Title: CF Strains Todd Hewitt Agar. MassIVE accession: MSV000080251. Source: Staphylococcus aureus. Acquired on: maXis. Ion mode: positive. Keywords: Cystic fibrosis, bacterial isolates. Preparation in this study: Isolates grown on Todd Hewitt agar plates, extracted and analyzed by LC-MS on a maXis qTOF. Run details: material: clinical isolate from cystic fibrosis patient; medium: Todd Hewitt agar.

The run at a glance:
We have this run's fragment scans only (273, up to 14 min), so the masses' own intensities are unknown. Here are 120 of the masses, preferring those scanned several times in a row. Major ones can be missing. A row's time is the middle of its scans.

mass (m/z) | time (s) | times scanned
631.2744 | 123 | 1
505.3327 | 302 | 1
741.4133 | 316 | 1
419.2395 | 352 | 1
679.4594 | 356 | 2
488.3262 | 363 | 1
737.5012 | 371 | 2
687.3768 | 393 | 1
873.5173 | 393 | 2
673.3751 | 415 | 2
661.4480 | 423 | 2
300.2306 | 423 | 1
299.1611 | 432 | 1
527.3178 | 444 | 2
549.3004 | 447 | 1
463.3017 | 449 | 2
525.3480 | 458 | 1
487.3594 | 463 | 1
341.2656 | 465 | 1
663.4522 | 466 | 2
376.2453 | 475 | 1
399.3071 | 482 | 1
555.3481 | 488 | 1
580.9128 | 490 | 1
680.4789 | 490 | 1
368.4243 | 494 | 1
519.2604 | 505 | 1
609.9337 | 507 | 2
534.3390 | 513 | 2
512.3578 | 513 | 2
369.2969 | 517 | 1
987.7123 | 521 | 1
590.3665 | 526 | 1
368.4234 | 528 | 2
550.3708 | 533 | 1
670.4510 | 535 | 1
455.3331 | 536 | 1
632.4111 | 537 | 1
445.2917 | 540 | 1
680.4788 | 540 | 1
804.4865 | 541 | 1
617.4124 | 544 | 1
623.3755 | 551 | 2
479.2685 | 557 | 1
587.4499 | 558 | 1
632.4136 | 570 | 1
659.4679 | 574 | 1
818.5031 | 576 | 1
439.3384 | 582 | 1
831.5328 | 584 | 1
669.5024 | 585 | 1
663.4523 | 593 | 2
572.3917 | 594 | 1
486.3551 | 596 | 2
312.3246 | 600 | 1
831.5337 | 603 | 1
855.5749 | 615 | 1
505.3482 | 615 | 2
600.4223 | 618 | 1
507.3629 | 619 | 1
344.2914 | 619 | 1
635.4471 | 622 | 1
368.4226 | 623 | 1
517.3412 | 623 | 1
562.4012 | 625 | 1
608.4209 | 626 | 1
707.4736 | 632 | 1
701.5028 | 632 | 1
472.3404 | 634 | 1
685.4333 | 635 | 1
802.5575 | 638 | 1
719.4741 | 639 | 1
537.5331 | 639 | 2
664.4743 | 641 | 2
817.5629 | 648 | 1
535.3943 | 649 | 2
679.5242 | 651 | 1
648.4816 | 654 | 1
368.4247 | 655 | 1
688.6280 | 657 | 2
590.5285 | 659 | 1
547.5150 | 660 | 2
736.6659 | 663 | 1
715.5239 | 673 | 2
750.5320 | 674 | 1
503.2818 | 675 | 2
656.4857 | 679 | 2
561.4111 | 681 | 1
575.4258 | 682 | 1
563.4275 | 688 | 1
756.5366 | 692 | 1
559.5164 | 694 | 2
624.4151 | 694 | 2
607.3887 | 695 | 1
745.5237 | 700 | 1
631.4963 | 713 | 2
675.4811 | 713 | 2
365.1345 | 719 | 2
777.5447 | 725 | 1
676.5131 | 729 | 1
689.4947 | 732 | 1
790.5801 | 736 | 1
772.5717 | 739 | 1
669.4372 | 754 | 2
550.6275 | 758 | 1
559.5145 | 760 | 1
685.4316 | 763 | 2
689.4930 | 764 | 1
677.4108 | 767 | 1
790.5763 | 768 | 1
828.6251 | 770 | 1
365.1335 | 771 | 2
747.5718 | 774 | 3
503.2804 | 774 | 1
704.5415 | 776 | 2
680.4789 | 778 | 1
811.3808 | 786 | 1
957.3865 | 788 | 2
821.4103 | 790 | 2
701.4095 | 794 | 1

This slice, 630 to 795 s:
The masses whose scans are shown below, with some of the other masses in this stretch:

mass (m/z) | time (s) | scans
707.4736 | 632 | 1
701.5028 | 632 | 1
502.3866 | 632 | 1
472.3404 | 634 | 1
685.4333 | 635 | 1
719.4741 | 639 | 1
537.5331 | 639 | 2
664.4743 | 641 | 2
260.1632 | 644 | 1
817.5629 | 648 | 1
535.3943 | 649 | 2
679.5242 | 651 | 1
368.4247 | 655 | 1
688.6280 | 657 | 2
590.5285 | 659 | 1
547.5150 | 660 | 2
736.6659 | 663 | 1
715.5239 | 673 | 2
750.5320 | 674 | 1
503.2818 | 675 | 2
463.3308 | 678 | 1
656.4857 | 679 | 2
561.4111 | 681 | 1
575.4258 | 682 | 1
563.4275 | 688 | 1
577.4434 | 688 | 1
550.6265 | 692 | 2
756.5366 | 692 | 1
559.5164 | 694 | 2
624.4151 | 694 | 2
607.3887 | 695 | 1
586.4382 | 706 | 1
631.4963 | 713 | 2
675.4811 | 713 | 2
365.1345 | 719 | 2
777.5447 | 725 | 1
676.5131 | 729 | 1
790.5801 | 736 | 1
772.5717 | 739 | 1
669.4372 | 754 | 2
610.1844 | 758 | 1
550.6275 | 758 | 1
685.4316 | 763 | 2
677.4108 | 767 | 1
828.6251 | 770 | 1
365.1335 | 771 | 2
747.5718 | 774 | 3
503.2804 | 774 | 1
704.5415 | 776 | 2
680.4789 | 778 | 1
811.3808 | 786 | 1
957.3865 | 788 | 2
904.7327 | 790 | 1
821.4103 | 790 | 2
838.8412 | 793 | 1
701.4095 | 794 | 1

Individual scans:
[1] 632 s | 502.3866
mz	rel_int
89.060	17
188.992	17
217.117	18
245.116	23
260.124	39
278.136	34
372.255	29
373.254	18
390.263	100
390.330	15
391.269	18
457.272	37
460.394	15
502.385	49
Best ion formula, uncertain: C31H52NO4+. A better scan would help confirm this.

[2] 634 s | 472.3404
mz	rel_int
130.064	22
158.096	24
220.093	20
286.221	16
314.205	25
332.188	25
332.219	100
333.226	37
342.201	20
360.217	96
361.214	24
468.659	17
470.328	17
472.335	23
Low-mass fragments fit 158.096 C11H12N+, 130.064 C9H8N+.

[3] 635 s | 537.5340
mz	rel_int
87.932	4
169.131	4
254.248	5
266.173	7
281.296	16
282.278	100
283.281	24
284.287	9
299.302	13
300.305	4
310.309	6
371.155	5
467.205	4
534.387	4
Likely formula C34H68N2O2 ([M+H]+, ion C34H69N2O2+). A better scan would help confirm this.
Candidates for C34H68N2O2 [M+H]+, with the chance of each: N-[2-(hexadecanoylamino)ethyl]hexadecanamide, CCCCCCCCCCCCCCCC(=O)NCCNC(=O)CCCCCCCCCCCCCCC, p=0.21; 2-hexyl-N-[2-(2-hexyldecanoylamino)ethyl]decanamide, CCCCCCCCC(CCCCCC)C(=O)NCCNC(=O)C(CCCCCC)CCCCCCCC, p=0.03; something else, p=0.76
Peak formulas, by exact mass: 310.309 = C20H40NO+; 299.302 = C18H39N2O+; 282.278 = C18H36NO+; 281.296 = C18H37N2+; 254.248 = C16H32NO+

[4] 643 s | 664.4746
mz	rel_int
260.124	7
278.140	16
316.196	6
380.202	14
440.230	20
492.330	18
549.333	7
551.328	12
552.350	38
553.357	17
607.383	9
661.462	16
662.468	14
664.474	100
Tentative formulas, best first: C38H66NO8+ 0.13.

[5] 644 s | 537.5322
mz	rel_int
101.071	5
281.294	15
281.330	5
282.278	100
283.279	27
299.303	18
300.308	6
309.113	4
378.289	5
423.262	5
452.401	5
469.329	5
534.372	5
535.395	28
Best ion formula, uncertain: C34H69N2O2+.
Candidates for C34H68N2O2 [M+H]+, with the chance of each: N-[2-(hexadecanoylamino)ethyl]hexadecanamide, CCCCCCCCCCCCCCCC(=O)NCCNC(=O)CCCCCCCCCCCCCCC, p=0.38; something else, p=0.62
Peak formulas, by exact mass: 299.303 = C18H39N2O+; 282.278 = C18H36NO+; 281.294 = C18H37N2+; 101.071 = C4H9N2O+

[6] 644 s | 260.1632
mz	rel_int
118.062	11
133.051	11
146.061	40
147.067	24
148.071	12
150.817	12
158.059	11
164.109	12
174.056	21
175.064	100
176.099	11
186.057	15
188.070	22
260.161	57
Composition C16H22NO2+; not identified further. A better scan would help confirm this.

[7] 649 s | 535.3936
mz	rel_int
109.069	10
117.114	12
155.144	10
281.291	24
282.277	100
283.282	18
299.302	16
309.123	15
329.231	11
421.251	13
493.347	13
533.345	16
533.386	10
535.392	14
Precursor loses C3H6 to 493.347. Low-mass fragments fit 117.114 C4H13N4+.

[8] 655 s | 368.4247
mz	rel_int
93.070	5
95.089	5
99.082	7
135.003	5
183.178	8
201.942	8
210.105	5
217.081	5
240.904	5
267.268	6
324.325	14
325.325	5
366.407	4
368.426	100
Best ion formula, uncertain: C25H54N+.

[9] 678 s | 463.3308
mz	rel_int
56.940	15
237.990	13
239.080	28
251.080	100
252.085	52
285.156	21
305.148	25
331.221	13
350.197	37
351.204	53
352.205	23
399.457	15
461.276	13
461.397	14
Best ion formula, uncertain: C30H43N2O2+.

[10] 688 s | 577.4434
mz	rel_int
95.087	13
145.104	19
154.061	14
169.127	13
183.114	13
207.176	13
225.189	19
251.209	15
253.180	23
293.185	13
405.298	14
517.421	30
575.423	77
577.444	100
Precursor loses C2H4O2 to 517.421.

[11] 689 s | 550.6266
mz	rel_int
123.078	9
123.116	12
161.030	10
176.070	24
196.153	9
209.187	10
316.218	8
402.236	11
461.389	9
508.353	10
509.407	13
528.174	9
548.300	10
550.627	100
Best ion formula, uncertain: C38H80N+. A better scan would help confirm this.

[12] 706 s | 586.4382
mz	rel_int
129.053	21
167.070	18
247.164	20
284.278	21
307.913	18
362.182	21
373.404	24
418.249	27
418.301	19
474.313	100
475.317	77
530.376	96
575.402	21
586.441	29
Best ion formula, uncertain: C38H56N3O2+. A better scan would help confirm this.
Peak formulas, by exact mass: 586.441 = precursor; 530.376 = C34H48N3O2+ (loss of C4H8); 474.313 = C30H40N3O2+ (loss of C8H16); 418.249 = C26H32N3O2+ (loss of C12H24); 362.182 = C22H24N3O2+

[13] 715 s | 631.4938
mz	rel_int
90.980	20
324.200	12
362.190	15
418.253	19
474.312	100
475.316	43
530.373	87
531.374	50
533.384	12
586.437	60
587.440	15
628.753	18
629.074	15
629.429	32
Precursor loses C2H7N to 586.437.

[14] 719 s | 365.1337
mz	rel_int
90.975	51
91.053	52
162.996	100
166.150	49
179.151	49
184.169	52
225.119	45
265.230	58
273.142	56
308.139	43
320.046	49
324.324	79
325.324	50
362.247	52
Best ion formula, uncertain: C20H22NaO5+. A better scan would help confirm this. Some main peaks are unassigned, so the spectrum may be mixed.

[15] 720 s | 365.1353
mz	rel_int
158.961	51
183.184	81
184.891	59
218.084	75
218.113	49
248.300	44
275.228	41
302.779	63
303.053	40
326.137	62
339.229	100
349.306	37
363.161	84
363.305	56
Best ion formula, uncertain: C20H22NaO5+. A better scan would help confirm this. Some main peaks are unassigned, so the spectrum may be mixed.

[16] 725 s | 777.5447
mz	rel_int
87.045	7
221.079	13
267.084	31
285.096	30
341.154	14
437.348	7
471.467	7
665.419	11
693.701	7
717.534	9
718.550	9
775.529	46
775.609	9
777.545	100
Low-mass fragments fit 87.045 C4H7O2+.

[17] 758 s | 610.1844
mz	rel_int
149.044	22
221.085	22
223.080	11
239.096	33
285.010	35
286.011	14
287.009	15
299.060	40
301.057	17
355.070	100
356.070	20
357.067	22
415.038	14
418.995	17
Reads as siloxane background ion. A better scan would help confirm this.

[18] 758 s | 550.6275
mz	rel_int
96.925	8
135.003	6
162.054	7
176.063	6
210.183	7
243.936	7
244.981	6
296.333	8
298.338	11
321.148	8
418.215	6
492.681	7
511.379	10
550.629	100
Best ion formula, uncertain: C38H80N+.

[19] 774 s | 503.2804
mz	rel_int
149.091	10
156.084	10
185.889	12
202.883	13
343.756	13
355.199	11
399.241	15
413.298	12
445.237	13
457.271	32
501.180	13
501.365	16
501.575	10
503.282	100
Precursor loses CH2O2 to 457.271. Low-mass fragments fit 149.091 C5H13N2O3+.

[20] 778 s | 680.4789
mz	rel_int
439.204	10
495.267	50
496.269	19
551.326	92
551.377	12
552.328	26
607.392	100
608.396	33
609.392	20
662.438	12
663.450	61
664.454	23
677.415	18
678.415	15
Tentatively Tris(2,4-di-tert-butylphenyl)phosphate, CC(C)(C)c1ccc(OP(=O)(Oc2ccc(C(C)(C)C)cc2C(C)(C)C)Oc2ccc(C(C)(C)C)cc2C(C)(C)C)c(C(C)(C)C)c1 or a related isomer (C42H63O4P, [M+NH4]+). Class: Organic phosphoric acids and derivatives.
Candidates for C42H63O4P [M+NH4]+, with the chance of each: Tris(2,4-di-tert-butylphenyl)phosphate, CC(C)(C)c1ccc(OP(=O)(Oc2ccc(C(C)(C)C)cc2C(C)(C)C)Oc2ccc(C(C)(C)C)cc2C(C)(C)C)c(C(C)(C)C)c1, p=0.43; something else, p=0.57
Peak formulas, by exact mass: 663.450 = C42H64O4P+ (loss of NH3); 607.392 = C38H56O4P+ (loss of C4H11N); 551.326 = C34H48O4P+ (loss of C8H19N); 495.267 = C30H40O4P+ (loss of C12H27N); 439.204 = C26H32O4P+

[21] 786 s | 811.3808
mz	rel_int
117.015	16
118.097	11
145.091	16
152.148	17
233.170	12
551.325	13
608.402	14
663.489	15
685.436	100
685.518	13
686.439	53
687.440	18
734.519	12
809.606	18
Low-mass fragments fit 118.097 C4H12N3O+.

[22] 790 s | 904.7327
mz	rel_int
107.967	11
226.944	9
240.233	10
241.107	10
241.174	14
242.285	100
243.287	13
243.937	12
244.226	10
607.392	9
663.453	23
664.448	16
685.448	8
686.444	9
Best ion formula, uncertain: C58H98NO6+. A better scan would help confirm this.
Peak formulas, by exact mass: 244.226 = C14H30NO2+; 242.285 = C16H36N+; 241.107 = C12H17O5+; 240.233 = C15H30NO+

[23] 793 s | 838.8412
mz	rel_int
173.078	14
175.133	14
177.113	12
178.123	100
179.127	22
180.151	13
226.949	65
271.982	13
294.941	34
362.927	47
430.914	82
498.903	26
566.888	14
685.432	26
Reads as salt cluster ion. A better scan would help confirm this.

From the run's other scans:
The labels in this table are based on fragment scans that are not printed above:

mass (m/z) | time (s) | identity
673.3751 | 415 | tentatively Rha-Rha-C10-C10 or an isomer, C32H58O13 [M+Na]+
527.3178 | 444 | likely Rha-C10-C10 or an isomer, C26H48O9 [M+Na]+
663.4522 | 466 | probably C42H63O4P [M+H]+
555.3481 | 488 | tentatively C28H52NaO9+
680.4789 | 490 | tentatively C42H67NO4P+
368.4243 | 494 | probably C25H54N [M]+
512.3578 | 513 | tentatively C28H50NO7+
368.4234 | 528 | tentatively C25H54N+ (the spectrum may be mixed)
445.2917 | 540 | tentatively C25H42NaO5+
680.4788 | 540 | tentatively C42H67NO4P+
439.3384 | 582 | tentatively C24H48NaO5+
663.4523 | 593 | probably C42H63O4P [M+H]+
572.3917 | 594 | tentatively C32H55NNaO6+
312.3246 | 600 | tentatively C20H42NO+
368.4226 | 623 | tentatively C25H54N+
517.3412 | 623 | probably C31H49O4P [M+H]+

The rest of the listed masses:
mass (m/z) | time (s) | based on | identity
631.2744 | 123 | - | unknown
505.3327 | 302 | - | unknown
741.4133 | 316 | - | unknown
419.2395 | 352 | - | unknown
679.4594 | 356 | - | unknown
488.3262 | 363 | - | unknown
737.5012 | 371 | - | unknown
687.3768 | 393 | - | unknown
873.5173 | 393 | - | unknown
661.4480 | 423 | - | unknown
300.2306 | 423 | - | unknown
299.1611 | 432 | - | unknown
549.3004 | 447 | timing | probably [M+2Na-H]+ of the molecule that gives 527.3178 (likely Rha-C10-C10 or an isomer)
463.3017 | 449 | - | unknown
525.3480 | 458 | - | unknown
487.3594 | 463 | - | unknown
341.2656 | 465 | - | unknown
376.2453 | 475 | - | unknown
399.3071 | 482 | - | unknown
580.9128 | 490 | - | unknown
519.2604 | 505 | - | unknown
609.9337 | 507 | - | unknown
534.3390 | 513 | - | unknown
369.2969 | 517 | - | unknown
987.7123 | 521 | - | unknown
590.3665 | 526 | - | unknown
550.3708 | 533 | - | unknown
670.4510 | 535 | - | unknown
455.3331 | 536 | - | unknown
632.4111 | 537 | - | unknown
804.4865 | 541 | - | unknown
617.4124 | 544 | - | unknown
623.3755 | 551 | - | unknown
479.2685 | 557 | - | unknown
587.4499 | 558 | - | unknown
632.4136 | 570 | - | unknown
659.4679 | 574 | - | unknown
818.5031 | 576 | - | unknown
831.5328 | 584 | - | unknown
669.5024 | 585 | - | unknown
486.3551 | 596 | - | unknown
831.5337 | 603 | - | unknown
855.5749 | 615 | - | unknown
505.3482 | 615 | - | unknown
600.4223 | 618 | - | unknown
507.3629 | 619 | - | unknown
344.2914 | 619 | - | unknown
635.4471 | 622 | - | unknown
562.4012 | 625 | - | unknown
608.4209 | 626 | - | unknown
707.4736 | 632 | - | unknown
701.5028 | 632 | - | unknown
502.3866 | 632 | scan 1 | tentatively C31H52NO4+
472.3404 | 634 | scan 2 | unknown
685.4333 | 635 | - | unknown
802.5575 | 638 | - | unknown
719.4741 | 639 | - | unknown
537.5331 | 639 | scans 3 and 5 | probably C34H68N2O2 [M+H]+
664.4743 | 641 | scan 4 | unknown
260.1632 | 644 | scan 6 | probably C16H22NO2+
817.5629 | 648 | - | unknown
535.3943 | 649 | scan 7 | unknown
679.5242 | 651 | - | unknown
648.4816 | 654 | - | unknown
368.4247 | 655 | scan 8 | tentatively C25H54N+
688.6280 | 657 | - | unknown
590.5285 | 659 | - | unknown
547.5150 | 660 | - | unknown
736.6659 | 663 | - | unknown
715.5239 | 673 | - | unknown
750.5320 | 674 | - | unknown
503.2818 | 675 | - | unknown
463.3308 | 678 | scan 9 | tentatively C30H43N2O2+
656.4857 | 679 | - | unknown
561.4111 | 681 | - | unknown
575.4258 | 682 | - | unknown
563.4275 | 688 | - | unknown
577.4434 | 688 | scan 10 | unknown
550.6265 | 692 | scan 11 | tentatively C38H80N+
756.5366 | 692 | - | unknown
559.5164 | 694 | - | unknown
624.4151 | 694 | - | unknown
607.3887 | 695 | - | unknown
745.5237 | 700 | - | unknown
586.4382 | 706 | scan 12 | tentatively C38H56N3O2+
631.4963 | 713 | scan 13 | unknown
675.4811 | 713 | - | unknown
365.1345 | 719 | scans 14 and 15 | tentatively C20H22NaO5+ (the spectrum may be mixed)
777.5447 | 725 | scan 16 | unknown
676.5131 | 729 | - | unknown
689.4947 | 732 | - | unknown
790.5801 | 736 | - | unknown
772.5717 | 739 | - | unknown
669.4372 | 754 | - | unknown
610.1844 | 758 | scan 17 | probably a siloxane background ion
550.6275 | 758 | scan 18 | tentatively C38H80N+
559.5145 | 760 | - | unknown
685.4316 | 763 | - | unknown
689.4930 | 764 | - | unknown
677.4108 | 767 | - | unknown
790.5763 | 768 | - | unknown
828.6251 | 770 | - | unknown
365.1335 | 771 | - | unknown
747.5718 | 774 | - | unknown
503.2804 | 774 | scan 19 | unknown
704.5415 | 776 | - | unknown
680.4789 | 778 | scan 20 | tentatively Tris(2,4-di-tert-butylphenyl)phosphate or an isomer, C42H63O4P [M+NH4]+, usually a lab contaminant
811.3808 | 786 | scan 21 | unknown
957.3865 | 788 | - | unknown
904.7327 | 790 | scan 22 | tentatively C58H98NO6+
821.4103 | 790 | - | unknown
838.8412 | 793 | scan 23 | probably a salt cluster ion
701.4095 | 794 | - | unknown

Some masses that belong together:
- At 444 s, 2 masses probably come from one molecule, likely Rha-C10-C10 or an isomer (C26H48O9): 527.3178 [M+Na]+ and 549.3004 [M+2Na-H]+.